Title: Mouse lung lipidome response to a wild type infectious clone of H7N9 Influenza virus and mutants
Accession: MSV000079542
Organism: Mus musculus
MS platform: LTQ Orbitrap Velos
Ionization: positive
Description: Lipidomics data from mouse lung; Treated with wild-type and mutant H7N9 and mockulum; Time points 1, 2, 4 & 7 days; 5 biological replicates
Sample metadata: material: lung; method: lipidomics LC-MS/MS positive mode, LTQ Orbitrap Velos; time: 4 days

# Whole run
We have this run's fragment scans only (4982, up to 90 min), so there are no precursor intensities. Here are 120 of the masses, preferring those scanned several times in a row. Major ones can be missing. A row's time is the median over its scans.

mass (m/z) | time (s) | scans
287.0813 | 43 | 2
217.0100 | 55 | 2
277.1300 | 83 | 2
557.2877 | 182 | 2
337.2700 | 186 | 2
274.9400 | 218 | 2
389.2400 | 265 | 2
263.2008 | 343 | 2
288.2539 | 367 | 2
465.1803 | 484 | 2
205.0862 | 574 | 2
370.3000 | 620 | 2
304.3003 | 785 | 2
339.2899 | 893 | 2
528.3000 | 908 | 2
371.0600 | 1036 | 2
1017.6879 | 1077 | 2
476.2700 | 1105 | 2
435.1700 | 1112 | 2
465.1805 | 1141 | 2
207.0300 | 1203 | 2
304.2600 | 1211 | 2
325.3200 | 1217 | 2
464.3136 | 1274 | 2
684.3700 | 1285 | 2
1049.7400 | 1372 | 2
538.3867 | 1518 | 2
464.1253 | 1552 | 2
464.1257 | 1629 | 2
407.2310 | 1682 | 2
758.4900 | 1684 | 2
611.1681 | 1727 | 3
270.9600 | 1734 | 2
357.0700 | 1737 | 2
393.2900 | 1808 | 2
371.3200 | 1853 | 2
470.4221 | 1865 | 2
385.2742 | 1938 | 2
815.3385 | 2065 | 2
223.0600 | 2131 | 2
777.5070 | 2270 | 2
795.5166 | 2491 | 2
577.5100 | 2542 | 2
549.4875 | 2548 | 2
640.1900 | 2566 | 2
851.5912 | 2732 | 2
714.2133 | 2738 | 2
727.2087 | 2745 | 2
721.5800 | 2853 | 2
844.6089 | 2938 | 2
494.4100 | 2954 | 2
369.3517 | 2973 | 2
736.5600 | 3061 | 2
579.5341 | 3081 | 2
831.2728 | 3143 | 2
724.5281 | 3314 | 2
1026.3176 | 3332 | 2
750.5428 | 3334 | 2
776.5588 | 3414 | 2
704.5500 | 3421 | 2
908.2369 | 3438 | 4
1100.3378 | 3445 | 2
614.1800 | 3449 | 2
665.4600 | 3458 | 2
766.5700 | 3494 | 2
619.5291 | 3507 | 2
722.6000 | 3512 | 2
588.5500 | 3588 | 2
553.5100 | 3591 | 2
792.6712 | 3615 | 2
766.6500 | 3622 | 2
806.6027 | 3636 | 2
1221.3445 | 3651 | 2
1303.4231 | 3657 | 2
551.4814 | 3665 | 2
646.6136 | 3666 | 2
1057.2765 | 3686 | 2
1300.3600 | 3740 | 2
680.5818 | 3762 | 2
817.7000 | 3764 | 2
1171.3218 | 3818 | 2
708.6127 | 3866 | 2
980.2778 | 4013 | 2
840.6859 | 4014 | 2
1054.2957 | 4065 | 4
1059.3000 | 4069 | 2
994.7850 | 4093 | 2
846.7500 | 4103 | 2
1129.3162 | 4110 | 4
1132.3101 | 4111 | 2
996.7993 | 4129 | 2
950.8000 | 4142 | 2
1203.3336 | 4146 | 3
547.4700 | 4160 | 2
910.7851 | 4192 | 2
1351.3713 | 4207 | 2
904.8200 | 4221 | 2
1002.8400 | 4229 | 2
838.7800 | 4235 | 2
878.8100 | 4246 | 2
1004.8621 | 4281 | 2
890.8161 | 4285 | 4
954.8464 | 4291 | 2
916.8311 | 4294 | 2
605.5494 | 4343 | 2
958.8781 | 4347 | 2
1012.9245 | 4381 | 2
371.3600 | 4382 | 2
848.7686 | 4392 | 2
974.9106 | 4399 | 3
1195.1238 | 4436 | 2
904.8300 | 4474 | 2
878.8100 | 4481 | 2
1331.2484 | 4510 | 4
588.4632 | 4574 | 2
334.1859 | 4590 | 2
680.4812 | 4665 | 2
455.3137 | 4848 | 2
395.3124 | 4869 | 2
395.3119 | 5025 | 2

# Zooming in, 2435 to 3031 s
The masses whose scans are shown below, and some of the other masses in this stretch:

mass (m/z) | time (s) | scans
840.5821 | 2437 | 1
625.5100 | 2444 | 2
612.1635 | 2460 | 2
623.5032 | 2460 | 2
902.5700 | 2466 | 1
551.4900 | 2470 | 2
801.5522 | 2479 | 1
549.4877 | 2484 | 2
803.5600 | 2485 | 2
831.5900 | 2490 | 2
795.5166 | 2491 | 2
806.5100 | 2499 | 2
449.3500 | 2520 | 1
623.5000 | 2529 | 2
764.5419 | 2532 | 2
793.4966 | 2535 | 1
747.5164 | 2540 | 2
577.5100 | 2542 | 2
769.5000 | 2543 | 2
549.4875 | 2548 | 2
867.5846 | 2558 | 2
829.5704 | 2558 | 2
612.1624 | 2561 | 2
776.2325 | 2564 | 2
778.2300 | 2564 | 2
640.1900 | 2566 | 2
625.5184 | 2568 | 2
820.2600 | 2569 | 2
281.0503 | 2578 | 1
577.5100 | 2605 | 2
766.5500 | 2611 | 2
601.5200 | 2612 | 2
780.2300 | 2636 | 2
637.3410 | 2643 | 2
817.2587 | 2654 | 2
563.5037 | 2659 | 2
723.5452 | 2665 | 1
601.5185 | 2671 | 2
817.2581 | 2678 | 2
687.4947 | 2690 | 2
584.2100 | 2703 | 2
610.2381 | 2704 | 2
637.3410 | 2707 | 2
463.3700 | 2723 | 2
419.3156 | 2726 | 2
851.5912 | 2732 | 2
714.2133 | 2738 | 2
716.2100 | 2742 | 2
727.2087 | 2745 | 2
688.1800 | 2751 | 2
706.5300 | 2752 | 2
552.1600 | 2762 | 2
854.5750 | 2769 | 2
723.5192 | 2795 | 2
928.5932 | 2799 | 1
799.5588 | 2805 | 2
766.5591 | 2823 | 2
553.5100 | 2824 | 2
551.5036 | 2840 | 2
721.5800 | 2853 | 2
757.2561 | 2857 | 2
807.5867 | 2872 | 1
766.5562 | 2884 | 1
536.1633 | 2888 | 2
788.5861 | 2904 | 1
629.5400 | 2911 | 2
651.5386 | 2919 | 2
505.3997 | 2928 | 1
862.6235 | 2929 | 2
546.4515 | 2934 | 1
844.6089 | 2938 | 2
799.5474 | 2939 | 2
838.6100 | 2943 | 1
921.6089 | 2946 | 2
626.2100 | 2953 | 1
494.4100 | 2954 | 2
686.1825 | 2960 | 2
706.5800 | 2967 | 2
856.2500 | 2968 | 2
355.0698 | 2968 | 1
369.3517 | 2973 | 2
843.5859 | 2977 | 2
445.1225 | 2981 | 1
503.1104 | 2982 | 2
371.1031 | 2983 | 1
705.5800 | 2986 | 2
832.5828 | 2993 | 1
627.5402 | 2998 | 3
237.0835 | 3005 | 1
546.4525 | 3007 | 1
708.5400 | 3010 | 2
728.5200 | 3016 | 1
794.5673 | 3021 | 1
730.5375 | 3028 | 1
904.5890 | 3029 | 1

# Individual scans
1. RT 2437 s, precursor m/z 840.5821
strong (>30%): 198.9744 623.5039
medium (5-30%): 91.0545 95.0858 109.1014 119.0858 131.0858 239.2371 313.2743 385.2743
Small ions: 131.0858 C10H11+, 119.0858 C9H11+, 109.1014 C8H13+, 95.0858 C7H11+, 91.0545 C7H7+. No formula scored well. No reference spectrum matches.

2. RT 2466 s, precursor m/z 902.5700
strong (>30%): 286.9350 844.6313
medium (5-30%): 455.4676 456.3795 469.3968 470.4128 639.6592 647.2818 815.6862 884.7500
Tentative composition C47H85NO13P+. Another ion of the same compound would help confirm this. Some main peaks are unassigned, so the spectrum may be mixed.

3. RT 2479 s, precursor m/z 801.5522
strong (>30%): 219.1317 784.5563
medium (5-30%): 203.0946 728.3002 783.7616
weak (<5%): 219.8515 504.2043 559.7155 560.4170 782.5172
Tentative composition C48H73N4O6+. Another ion of the same compound would help confirm this. Some main peaks are unassigned, so the spectrum may be mixed.

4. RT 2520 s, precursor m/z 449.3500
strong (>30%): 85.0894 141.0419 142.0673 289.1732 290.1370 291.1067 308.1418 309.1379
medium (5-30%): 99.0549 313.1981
Small ions: 99.0549 C4H7N2O+. No formula scored well. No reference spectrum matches.

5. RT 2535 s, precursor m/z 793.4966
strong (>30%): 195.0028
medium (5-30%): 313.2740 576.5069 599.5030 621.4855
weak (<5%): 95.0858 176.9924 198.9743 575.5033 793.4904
Likely formula C42H75O10P ([M+Na]+, ion C42H75NaO10P+). Class: Glycerophospholipids.
Annotated peaks: m/z 176.9924 C3H7NaO5P+ | m/z 195.0028 C3H9NaO6P+ | m/z 313.2740 C19H37O3+

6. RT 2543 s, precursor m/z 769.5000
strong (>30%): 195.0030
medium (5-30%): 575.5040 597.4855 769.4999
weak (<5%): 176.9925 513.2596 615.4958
Likely formula C40H75O10P ([M+Na]+, ion C40H75NaO10P+). Class: Glycerophospholipids.
Annotated peaks: m/z 195.0030 C3H9NaO6P+ | m/z 769.4999 C40H75NaO10P+ precursor

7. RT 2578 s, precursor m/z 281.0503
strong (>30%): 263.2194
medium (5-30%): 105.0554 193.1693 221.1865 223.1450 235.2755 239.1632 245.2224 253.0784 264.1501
Small ions: 105.0554 C4H9O3+. No formula scored well. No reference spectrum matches.

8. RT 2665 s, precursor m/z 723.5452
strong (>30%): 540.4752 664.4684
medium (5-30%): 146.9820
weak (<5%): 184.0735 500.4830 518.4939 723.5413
[M+Na]+ of SM 34:2;O2, C39H77N2O6P.
Annotated peaks: m/z 146.9820 C2H5NaO4P+ | m/z 540.4752 C34H63NNaO2+ | m/z 664.4684 C36H68NNaO6P+ (C3H9N lost) | m/z 723.5413 C39H77N2NaO6P+ precursor

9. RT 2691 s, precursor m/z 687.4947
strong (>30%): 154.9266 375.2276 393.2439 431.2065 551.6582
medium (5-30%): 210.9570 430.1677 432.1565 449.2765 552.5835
Tentative composition C40H67N2O7+.

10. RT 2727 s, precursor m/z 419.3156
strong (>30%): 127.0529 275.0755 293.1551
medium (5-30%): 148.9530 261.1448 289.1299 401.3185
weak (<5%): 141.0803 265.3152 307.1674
Composition C26H43O4+; not identified further. This scan alone may not settle the call. Some main peaks are unassigned, so the spectrum may be mixed.

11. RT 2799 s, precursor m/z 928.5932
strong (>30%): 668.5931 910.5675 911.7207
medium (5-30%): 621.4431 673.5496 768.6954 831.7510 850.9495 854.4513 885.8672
Tentative composition C49H87NO13P+. Another ion of the same compound would help confirm this. Some main peaks are unassigned, so the spectrum may be mixed.

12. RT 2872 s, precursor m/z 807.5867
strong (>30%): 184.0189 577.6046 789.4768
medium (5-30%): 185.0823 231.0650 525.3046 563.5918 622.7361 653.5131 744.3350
Likely the lipid PC 34:2;O2 (C42H80NO10P, [M+NH4]+). This scan alone may not settle the call.
Annotated peaks: m/z 231.0650 C13H11O4+ | m/z 577.6046 C38H77N2O+

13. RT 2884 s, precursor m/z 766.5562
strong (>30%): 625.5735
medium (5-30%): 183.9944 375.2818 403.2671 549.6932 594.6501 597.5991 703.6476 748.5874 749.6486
Tentative composition C40H81NO10P+. This scan alone may not settle the call.

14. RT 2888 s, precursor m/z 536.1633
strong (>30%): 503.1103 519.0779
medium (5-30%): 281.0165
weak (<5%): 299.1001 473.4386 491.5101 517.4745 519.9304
Reads as siloxane background ion. This scan alone may not settle the call.

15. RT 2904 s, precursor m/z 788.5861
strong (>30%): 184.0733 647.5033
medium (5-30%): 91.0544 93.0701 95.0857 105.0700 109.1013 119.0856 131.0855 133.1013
Small ions: 133.1013 C10H13+, 131.0855 C10H11+, 119.0856 C9H11+, 109.1013 C8H13+, 105.0700 C8H9+, 95.0857 C7H11+, 93.0701 C7H9+, 91.0544 C7H7+. No formula scored well. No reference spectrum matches.

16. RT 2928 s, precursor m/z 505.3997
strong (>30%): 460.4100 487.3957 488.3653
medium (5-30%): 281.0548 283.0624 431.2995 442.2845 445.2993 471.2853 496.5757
Tentative composition C30H53N2O4+.

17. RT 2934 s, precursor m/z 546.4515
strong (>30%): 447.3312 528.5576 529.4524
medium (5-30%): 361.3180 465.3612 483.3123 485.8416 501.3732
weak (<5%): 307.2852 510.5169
Composition C34H60NO4+; not identified further. This scan alone may not settle the call.

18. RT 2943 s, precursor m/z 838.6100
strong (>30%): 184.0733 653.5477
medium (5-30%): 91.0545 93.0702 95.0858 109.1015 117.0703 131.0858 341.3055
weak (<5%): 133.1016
Small ions: 131.0858 C10H11+, 117.0703 C9H9+, 109.1015 C8H13+, 95.0858 C7H11+, 93.0702 C7H9+, 91.0545 C7H7+. No formula scored well. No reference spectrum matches.

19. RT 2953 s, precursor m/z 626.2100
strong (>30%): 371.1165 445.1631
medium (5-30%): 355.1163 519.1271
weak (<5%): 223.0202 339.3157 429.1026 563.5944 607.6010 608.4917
Tentative formulas, best first: C38H32N3O4S+, score 0.12. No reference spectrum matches.

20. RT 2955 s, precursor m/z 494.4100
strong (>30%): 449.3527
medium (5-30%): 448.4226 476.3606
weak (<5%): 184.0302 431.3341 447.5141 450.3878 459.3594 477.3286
Mass differences fit C2H7N to 449.3527. Tentative formulas, best first: C32H52N3O+, score 0.17. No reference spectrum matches.

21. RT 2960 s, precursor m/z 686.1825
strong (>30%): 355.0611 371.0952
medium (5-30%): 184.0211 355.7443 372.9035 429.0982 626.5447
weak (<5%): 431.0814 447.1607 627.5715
Reads as siloxane background ion. This scan alone may not settle the call.

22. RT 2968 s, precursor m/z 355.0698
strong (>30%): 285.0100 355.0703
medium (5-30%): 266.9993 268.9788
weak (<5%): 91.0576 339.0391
Reads as siloxane background ion.

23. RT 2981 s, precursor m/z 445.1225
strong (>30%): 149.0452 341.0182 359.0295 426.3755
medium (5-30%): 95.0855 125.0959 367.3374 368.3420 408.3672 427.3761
Small ions: 95.0855 C7H11+. No formula scored well. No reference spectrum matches.

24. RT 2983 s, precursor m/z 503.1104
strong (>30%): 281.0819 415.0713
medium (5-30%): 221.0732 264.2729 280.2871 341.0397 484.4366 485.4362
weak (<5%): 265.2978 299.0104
Reads as siloxane background ion. This scan alone may not settle the call.

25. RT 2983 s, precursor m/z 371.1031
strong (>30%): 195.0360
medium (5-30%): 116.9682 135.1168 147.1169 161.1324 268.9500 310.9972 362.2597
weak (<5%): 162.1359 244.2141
Small ions: 161.1324 C12H17+, 147.1169 C11H15+, 135.1168 C10H15+. No formula scored well. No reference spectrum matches.

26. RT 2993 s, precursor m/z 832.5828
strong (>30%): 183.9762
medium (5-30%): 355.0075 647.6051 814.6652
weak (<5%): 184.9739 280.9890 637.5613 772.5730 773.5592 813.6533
Tentative composition C48H83NO8P+. This scan alone may not settle the call.

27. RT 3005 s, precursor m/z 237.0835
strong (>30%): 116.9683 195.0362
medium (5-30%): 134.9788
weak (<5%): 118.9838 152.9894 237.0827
Reads as inorganic or metal-containing ion.

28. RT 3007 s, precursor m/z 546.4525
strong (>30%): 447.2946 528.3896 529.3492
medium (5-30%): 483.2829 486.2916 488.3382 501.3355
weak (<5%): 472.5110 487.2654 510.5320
Tentative composition C34H60NO4+. This scan alone may not settle the call. Some main peaks are unassigned, so the spectrum may be mixed.

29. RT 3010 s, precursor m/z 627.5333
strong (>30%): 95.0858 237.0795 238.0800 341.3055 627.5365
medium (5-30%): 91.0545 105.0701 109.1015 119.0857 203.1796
Tentative composition C41H71O4+.
Annotated peaks: m/z 91.0545 C7H7+ | m/z 95.0858 C7H11+ | m/z 105.0701 C8H9+ | m/z 109.1015 C8H13+ | m/z 119.0857 C9H11+ | m/z 203.1796 C15H23+ | m/z 341.3055 C21H41O3+ | m/z 627.5365 C41H71O4+ precursor

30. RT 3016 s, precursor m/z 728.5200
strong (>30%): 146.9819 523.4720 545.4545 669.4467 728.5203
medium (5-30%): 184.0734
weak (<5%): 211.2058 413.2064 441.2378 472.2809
Likely formula C38H76NO8P ([M+Na]+, ion C38H76NNaO8P+). Class: Glycerophospholipids.
Annotated peaks: m/z 146.9819 C2H5NaO4P+ | m/z 669.4467 C35H67NaO8P+ (C3H9N lost) | m/z 728.5203 C38H76NNaO8P+ precursor

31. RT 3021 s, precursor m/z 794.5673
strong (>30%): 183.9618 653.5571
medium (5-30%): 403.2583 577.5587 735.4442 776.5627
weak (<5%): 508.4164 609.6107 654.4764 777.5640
Tentative composition C45H81NO8P+. Some main peaks are unassigned, so the spectrum may be mixed.

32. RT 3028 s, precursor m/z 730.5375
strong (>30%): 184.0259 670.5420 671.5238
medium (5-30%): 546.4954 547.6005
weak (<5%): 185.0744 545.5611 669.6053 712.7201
Tentative composition C40H77NO8P+. This scan alone may not settle the call. Some main peaks are unassigned, so the spectrum may be mixed.

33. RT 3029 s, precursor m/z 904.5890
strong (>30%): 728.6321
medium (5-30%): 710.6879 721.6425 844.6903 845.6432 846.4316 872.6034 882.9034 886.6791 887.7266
Tentative composition C47H87NO13P+. This scan alone may not settle the call.

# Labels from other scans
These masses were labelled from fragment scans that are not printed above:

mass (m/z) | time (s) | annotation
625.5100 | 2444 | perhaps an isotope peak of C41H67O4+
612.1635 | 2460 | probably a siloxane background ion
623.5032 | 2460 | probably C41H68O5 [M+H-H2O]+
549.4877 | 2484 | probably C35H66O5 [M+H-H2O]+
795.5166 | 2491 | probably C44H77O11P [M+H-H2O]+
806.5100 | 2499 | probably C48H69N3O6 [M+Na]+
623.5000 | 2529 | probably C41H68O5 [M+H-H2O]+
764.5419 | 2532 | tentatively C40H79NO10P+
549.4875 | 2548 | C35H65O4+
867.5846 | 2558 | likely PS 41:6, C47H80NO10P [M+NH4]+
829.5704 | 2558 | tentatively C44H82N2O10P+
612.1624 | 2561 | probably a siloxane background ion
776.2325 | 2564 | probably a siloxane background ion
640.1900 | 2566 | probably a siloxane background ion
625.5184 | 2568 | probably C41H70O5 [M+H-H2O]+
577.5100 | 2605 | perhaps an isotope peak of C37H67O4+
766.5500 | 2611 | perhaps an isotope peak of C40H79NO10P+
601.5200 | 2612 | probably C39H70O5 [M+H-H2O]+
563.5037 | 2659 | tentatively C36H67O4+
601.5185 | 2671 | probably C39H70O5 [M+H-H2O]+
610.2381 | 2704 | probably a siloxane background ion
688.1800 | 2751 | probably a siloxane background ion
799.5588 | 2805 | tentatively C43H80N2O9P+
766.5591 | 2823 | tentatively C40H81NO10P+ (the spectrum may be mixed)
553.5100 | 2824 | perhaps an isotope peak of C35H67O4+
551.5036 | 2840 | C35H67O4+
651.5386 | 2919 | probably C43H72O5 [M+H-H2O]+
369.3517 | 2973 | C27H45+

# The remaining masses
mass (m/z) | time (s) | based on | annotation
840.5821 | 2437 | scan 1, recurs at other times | unknown (perhaps background, or a peak's tail)
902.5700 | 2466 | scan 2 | tentatively C47H85NO13P+ (the spectrum may be mixed)
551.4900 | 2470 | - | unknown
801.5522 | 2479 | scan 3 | tentatively C48H73N4O6+ (the spectrum may be mixed)
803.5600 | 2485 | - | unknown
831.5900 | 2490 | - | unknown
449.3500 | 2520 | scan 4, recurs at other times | unknown (perhaps background, or a peak's tail)
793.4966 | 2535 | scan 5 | probably C42H75O10P [M+Na]+
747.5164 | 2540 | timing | probably [M+H]+ of the molecule that gives 769.5000 (C40H75O10P)
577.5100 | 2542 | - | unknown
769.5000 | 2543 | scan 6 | probably C40H75O10P [M+Na]+
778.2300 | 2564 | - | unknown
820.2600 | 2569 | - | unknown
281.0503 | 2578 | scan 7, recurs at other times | unknown (perhaps background, or a peak's tail)
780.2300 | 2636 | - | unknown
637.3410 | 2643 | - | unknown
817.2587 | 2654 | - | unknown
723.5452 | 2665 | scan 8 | SM 34:2;O2, C39H77N2O6P [M+Na]+
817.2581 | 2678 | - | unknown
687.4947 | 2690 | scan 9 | tentatively C40H67N2O7+
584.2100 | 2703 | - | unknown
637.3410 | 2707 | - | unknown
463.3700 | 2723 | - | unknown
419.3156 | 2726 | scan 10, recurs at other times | probably C26H43O4+ (the spectrum may be mixed) (perhaps background, or a peak's tail)
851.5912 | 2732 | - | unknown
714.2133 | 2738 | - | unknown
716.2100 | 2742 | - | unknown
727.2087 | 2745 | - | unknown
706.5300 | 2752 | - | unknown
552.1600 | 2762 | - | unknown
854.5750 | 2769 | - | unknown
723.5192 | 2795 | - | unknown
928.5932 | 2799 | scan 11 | tentatively C49H87NO13P+ (the spectrum may be mixed)
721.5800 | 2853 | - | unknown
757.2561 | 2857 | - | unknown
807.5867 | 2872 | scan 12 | likely PC 34:2;O2, C42H80NO10P [M+NH4]+
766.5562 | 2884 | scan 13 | tentatively C40H81NO10P+
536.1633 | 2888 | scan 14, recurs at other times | probably a siloxane background ion (perhaps background, or a peak's tail)
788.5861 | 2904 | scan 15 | unknown
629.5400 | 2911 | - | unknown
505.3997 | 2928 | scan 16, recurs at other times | tentatively C30H53N2O4+ (perhaps background, or a peak's tail)
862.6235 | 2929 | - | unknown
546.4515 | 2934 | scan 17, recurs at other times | probably C34H60NO4+ (perhaps background, or a peak's tail)
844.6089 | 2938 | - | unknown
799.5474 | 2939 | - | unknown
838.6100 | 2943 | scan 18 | unknown
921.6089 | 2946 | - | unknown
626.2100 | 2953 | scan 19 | unknown
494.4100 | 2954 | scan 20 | unknown
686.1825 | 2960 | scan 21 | probably a siloxane background ion
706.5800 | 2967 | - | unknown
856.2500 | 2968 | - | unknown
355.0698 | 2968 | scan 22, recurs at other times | probably a siloxane background ion (perhaps background, or a peak's tail)
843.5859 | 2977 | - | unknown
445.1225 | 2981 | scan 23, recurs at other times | unknown (perhaps background, or a peak's tail)
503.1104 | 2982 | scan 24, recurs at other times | probably a siloxane background ion (perhaps background, or a peak's tail)
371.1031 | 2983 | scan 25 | unknown
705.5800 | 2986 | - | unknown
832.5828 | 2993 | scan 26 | tentatively C48H83NO8P+
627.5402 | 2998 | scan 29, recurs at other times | tentatively C41H71O4+ (perhaps background, or a peak's tail)
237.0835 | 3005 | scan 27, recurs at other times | probably an inorganic or metal-containing ion (perhaps background, or a peak's tail)
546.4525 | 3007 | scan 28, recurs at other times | tentatively C34H60NO4+ (the spectrum may be mixed) (perhaps background, or a peak's tail)
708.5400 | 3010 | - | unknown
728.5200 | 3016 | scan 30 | probably C38H76NO8P [M+Na]+
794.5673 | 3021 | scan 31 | tentatively C45H81NO8P+ (the spectrum may be mixed)
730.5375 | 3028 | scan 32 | tentatively C40H77NO8P+ (the spectrum may be mixed)
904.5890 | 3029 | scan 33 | tentatively C47H87NO13P+

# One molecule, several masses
- At 2543 s, 2 masses probably come from one molecule, C40H75O10P: 769.5000 [M+Na]+ and 747.5164 [M+H]+.